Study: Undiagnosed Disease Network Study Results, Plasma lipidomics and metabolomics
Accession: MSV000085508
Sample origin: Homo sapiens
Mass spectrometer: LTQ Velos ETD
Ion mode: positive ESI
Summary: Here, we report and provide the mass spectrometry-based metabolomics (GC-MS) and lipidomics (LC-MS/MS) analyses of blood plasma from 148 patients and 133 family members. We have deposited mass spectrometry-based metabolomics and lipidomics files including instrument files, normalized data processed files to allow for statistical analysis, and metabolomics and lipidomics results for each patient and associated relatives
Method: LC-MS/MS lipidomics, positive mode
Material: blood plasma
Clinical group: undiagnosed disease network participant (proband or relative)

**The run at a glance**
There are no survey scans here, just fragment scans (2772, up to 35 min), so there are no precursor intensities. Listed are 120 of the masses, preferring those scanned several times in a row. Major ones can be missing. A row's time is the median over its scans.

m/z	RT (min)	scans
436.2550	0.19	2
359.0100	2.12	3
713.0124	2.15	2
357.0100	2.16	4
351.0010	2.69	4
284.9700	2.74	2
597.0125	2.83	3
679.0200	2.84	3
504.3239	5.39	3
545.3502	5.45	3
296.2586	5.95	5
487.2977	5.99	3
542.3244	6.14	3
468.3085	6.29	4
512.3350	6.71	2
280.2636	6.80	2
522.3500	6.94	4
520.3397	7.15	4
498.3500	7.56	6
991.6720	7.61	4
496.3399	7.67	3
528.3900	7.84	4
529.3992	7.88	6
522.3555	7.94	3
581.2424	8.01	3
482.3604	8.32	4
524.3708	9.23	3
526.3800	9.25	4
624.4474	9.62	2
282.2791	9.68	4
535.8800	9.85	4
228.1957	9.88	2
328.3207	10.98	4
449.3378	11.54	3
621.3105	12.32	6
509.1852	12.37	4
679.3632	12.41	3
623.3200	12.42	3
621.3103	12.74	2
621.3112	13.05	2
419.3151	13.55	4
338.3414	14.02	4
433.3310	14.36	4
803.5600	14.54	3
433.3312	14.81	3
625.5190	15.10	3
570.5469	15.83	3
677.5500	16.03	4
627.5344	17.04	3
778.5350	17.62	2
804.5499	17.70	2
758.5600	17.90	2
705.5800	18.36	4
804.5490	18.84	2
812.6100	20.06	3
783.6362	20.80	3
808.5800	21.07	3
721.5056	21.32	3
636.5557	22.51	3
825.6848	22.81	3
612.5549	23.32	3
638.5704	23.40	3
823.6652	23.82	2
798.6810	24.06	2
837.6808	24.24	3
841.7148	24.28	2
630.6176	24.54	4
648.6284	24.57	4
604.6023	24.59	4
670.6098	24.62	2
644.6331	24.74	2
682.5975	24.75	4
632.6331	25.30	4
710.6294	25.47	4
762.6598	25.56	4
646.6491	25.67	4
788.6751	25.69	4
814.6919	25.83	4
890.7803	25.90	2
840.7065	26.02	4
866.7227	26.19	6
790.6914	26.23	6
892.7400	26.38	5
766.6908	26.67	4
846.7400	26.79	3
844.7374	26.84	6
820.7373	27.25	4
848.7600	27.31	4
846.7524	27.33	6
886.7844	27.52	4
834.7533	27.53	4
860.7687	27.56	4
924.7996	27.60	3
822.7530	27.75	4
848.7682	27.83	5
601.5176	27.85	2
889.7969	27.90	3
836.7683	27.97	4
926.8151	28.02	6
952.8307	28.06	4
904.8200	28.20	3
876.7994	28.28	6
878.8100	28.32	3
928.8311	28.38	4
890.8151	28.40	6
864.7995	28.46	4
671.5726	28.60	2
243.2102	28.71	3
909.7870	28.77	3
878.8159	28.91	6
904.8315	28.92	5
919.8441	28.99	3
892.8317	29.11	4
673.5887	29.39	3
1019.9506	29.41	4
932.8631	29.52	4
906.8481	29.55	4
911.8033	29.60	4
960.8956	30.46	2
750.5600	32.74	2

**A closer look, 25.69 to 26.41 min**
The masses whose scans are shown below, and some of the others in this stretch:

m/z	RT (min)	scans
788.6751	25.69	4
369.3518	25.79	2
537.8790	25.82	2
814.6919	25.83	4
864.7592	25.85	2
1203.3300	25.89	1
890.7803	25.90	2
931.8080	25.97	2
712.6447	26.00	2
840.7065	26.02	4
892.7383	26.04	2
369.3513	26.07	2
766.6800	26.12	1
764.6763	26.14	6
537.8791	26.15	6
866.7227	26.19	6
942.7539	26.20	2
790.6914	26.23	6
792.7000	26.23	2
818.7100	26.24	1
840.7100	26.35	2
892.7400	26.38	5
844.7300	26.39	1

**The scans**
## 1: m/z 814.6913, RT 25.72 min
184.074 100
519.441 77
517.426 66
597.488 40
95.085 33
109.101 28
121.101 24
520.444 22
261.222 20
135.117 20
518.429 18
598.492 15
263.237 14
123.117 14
triacylglycerol; TG 48:5; C51H88O6; [M+NH4]+. Sum composition; the individual chains are not resolved.
Annotated peaks:
- m/z 95.085 C7H11+
- m/z 109.101 C8H13+
- m/z 121.101 C9H13+
- m/z 123.117 C9H15+
- m/z 135.117 C10H15+
- m/z 261.222 C18H29O+
- m/z 263.237 C18H31O+
- m/z 517.426 C33H57O4+
- m/z 519.441 C33H59O4+
- m/z 597.488 C39H65O4+

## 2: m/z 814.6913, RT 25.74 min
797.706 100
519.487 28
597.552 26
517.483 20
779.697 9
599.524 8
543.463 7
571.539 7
Best ion formula, uncertain: C51H92NO6+. This scan alone may not settle the call. Much of the strong signal is not assigned to this ion.

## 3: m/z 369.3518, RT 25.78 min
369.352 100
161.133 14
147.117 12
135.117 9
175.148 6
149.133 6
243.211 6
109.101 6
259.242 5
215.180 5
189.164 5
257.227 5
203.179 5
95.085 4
Ion formula C27H45+; adduct and structure open. Likely class: Steroids and steroid derivatives.
Annotated peaks:
- m/z 95.085 C7H11+
- m/z 109.101 C8H13+
- m/z 135.117 C10H15+
- m/z 147.117 C11H15+
- m/z 149.133 C11H17+
- m/z 161.133 C12H17+
- m/z 175.148 C13H19+
- m/z 189.164 C14H21+
- m/z 203.179 C15H23+
- m/z 215.180 C16H23+
- m/z 243.211 C18H27+
- m/z 257.227 C19H29+
- m/z 259.242 C19H31+
- m/z 369.352 precursor

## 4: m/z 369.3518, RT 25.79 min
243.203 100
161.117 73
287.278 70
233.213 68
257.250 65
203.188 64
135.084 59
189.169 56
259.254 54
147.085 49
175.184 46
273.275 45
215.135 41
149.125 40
Best ion formula, uncertain: C27H45+. This scan alone may not settle the call. Much of the strong signal is not assigned to this ion.

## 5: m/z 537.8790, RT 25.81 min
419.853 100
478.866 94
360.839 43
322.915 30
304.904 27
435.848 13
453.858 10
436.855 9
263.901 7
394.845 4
Reads as inorganic or metal-containing ion.

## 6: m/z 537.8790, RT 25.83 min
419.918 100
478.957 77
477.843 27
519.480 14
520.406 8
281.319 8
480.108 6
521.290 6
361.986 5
Reads as inorganic or metal-containing ion.

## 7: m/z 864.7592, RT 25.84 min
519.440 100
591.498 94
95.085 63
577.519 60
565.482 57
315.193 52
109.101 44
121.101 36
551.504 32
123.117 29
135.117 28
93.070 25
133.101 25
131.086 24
Best ion formula, uncertain: C53H102NO7+.
Annotated peaks:
- m/z 93.070 C7H9+
- m/z 95.085 C7H11+
- m/z 109.101 C8H13+
- m/z 121.101 C9H13+
- m/z 123.117 C9H15+
- m/z 131.086 C10H11+
- m/z 133.101 C10H13+
- m/z 135.117 C10H15+
- m/z 519.440 C33H59O4+
- m/z 551.504 C35H67O4+
- m/z 565.482 C35H65O5+
- m/z 577.519 C37H69O4+
- m/z 591.498 C37H67O5+

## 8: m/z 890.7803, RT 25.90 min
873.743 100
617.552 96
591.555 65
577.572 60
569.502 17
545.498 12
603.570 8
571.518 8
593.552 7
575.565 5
Best ion formula, uncertain: C55H104NO7+. This scan alone may not settle the call.

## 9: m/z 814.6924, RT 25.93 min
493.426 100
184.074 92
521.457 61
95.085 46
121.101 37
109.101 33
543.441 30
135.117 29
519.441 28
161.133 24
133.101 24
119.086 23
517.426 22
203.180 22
triacylglycerol; TG 48:5; C51H88O6; [M+NH4]+. Only the total of carbons and double bonds is known.
Annotated peaks:
- m/z 95.085 C7H11+
- m/z 109.101 C8H13+
- m/z 119.086 C9H11+
- m/z 121.101 C9H13+
- m/z 133.101 C10H13+
- m/z 135.117 C10H15+
- m/z 161.133 C12H17+
- m/z 203.180 C15H23+
- m/z 493.426 C31H57O4+
- m/z 517.426 C33H57O4+
- m/z 519.441 C33H59O4+
- m/z 521.457 C33H61O4+
- m/z 543.441 C35H59O4+

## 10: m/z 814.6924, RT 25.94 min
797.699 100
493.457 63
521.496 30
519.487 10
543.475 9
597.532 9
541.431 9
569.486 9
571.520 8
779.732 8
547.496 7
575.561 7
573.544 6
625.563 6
Best ion formula, uncertain: C51H92NO6+. This scan alone may not settle the call. Much of the strong signal is not assigned to this ion.

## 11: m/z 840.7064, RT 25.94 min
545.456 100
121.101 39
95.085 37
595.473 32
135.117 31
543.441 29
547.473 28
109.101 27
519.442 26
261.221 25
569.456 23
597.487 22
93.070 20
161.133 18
[M+NH4]+ of TG 50:6, C53H90O6 (rule-based lipid annotation). Only the total of carbons and double bonds is known.
Annotated peaks:
- m/z 93.070 C7H9+
- m/z 95.085 C7H11+
- m/z 109.101 C8H13+
- m/z 121.101 C9H13+
- m/z 135.117 C10H15+
- m/z 161.133 C12H17+
- m/z 261.221 C18H29O+
- m/z 519.442 C33H59O4+
- m/z 543.441 C35H59O4+
- m/z 545.456 C35H61O4+
- m/z 547.473 C35H63O4+
- m/z 569.456 C37H61O4+
- m/z 595.473 C39H63O4+
- m/z 597.487 C39H65O4+

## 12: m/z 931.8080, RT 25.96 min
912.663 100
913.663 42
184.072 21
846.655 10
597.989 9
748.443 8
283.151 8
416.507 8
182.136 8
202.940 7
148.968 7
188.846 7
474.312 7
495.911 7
Ion formula C57H107N2O7+; adduct and structure open. This ion alone may not settle the call.

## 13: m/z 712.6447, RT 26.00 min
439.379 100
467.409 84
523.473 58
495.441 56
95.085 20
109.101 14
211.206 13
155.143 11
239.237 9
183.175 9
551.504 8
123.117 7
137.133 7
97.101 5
[M+NH4]+ of TG 40:0, C43H82O6 (rule-based lipid annotation).
Annotated peaks:
- m/z 95.085 C7H11+
- m/z 97.101 C7H13+
- m/z 109.101 C8H13+
- m/z 123.117 C9H15+
- m/z 137.133 C10H17+
- m/z 155.143 C10H19O+
- m/z 183.175 C12H23O+
- m/z 211.206 C14H27O+
- m/z 239.237 C16H31O+
- m/z 439.379 C27H51O4+
- m/z 467.409 C29H55O4+
- m/z 495.441 C31H59O4+
- m/z 523.473 C33H63O4+
- m/z 551.504 C35H67O4+

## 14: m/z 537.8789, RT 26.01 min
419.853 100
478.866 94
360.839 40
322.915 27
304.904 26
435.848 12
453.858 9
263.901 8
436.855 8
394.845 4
Reads as inorganic or metal-containing ion.

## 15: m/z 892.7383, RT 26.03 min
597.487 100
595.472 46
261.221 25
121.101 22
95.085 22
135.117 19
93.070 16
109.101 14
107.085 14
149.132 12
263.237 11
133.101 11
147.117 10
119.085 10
Level 3: TG 54:8 | C57H94O6 | [M+NH4]+.
Annotated peaks:
- m/z 93.070 C7H9+
- m/z 95.085 C7H11+
- m/z 107.085 C8H11+
- m/z 109.101 C8H13+
- m/z 119.085 C9H11+
- m/z 121.101 C9H13+
- m/z 133.101 C10H13+
- m/z 135.117 C10H15+
- m/z 147.117 C11H15+
- m/z 149.132 C11H17+
- m/z 261.221 C18H29O+
- m/z 263.237 C18H31O+
- m/z 595.472 C39H63O4+
- m/z 597.487 C39H65O4+

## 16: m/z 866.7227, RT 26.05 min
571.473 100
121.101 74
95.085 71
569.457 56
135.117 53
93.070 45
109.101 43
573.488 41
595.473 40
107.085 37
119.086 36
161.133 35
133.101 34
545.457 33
Lipid: TG 52:7 (C55H92O6, [M+NH4]+).
Annotated peaks:
- m/z 93.070 C7H9+
- m/z 95.085 C7H11+
- m/z 107.085 C8H11+
- m/z 109.101 C8H13+
- m/z 119.086 C9H11+
- m/z 121.101 C9H13+
- m/z 133.101 C10H13+
- m/z 135.117 C10H15+
- m/z 161.133 C12H17+
- m/z 545.457 C35H61O4+
- m/z 569.457 C37H61O4+
- m/z 571.473 C37H63O4+
- m/z 573.488 C37H65O4+
- m/z 595.473 C39H63O4+

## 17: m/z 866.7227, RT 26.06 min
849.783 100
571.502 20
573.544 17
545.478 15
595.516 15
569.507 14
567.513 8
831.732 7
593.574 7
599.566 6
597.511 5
Best ion formula, uncertain: C55H96NO6+. Much of the strong signal is not assigned to this ion.

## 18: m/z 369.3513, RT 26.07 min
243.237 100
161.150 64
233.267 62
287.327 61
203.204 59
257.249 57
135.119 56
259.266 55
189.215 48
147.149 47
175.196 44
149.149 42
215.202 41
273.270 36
Ion formula C27H45+; adduct and structure open. This scan alone may not settle the call. Much of the strong signal is not assigned to this ion.

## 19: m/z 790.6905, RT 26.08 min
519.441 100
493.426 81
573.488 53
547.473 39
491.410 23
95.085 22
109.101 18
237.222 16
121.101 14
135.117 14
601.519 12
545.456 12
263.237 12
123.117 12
Level 3: TG 46:3 | C49H88O6 | [M+NH4]+. Sum composition; the individual chains are not resolved.
Annotated peaks:
- m/z 95.085 C7H11+
- m/z 109.101 C8H13+
- m/z 121.101 C9H13+
- m/z 123.117 C9H15+
- m/z 135.117 C10H15+
- m/z 237.222 C16H29O+
- m/z 263.237 C18H31O+
- m/z 491.410 C31H55O4+
- m/z 493.426 C31H57O4+
- m/z 519.441 C33H59O4+
- m/z 545.456 C35H61O4+
- m/z 547.473 C35H63O4+
- m/z 573.488 C37H65O4+
- m/z 601.519 C39H69O4+

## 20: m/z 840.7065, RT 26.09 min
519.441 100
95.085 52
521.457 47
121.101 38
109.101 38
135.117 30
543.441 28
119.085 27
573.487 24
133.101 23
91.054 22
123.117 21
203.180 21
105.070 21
triacylglycerol; TG 50:6; C53H90O6; [M+NH4]+. Sum composition; the individual chains are not resolved.
Annotated peaks:
- m/z 91.054 C7H7+
- m/z 95.085 C7H11+
- m/z 105.070 C8H9+
- m/z 109.101 C8H13+
- m/z 119.085 C9H11+
- m/z 121.101 C9H13+
- m/z 123.117 C9H15+
- m/z 133.101 C10H13+
- m/z 135.117 C10H15+
- m/z 203.180 C15H23+
- m/z 519.441 C33H59O4+
- m/z 521.457 C33H61O4+
- m/z 543.441 C35H59O4+
- m/z 573.487 C37H65O4+

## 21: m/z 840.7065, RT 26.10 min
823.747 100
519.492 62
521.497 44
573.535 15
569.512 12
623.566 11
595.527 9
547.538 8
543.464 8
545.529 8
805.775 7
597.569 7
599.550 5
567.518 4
Best ion formula, uncertain: C53H94NO6+. Likely class: Glycerolipids.
Annotated peaks:
- m/z 519.492 C38H63+
- m/z 521.497 C37H63N+•
- m/z 545.529 C37H69O2+
- m/z 569.512 C35H69O5+
- m/z 595.527 C37H71O5+
- m/z 623.566 C42H73NO2+•

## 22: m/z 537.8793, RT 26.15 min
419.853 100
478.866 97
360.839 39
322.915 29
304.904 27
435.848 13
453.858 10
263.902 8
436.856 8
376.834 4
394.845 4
Reads as inorganic or metal-containing ion.

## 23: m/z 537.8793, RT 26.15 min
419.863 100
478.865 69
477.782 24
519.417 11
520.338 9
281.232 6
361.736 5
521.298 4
Reads as inorganic or metal-containing ion.

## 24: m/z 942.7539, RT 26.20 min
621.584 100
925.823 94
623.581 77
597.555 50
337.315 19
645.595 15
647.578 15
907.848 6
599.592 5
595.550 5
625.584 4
Best ion formula, uncertain: C61H100NO6+. This scan alone may not settle the call.

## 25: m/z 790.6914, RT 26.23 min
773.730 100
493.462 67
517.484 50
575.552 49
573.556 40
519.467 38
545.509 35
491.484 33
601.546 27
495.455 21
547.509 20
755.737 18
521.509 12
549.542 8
Ion formula C49H92NO6+; adduct and structure open. This scan alone may not settle the call.

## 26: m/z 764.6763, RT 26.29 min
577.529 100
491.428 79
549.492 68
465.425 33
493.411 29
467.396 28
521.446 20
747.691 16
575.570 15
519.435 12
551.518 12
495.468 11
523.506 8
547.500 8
Best ion formula, uncertain: C47H90NO6+.

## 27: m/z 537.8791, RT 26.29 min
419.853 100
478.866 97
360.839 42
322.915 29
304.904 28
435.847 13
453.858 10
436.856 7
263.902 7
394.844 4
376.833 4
Reads as inorganic or metal-containing ion.

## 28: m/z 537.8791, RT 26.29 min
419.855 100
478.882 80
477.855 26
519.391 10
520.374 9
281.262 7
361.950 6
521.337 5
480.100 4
Reads as inorganic or metal-containing ion. This scan alone may not settle the call.

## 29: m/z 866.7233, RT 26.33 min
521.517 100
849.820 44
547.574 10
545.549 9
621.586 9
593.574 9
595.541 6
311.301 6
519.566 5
Best ion formula, uncertain: C55H96NO6+. Likely class: Glycerolipids.

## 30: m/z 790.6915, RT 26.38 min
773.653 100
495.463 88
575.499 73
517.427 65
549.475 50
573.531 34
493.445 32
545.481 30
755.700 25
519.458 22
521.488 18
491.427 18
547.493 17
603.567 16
Best ion formula, uncertain: C49H92NO6+.

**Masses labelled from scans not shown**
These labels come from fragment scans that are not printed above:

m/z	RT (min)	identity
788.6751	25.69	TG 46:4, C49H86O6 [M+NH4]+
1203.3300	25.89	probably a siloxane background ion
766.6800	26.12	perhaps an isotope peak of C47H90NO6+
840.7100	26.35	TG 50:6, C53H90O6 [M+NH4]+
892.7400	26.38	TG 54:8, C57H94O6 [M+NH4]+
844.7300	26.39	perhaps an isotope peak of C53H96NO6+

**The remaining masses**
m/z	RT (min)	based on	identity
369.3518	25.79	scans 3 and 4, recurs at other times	C27H45+ (perhaps background, or a peak's tail)
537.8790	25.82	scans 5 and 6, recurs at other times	probably an inorganic or metal-containing ion (perhaps background, or a peak's tail)
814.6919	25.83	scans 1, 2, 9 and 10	TG 48:5, C51H88O6 [M+NH4]+
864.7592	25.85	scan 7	tentatively C53H102NO7+
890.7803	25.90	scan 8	tentatively C55H104NO7+
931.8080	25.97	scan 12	probably C57H107N2O7+
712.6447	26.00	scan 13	TG 40:0, C43H82O6 [M+NH4]+
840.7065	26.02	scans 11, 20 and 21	TG 50:6, C53H90O6 [M+NH4]+
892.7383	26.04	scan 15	TG 54:8, C57H94O6 [M+NH4]+
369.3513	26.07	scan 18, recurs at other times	probably C27H45+ (the spectrum may be mixed) (perhaps background, or a peak's tail)
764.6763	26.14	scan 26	tentatively C47H90NO6+
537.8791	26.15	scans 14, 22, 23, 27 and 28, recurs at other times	probably an inorganic or metal-containing ion (perhaps background, or a peak's tail)
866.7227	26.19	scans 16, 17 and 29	TG 52:7, C55H92O6 [M+NH4]+
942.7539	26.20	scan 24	tentatively C61H100NO6+
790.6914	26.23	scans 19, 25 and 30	TG 46:3, C49H88O6 [M+NH4]+
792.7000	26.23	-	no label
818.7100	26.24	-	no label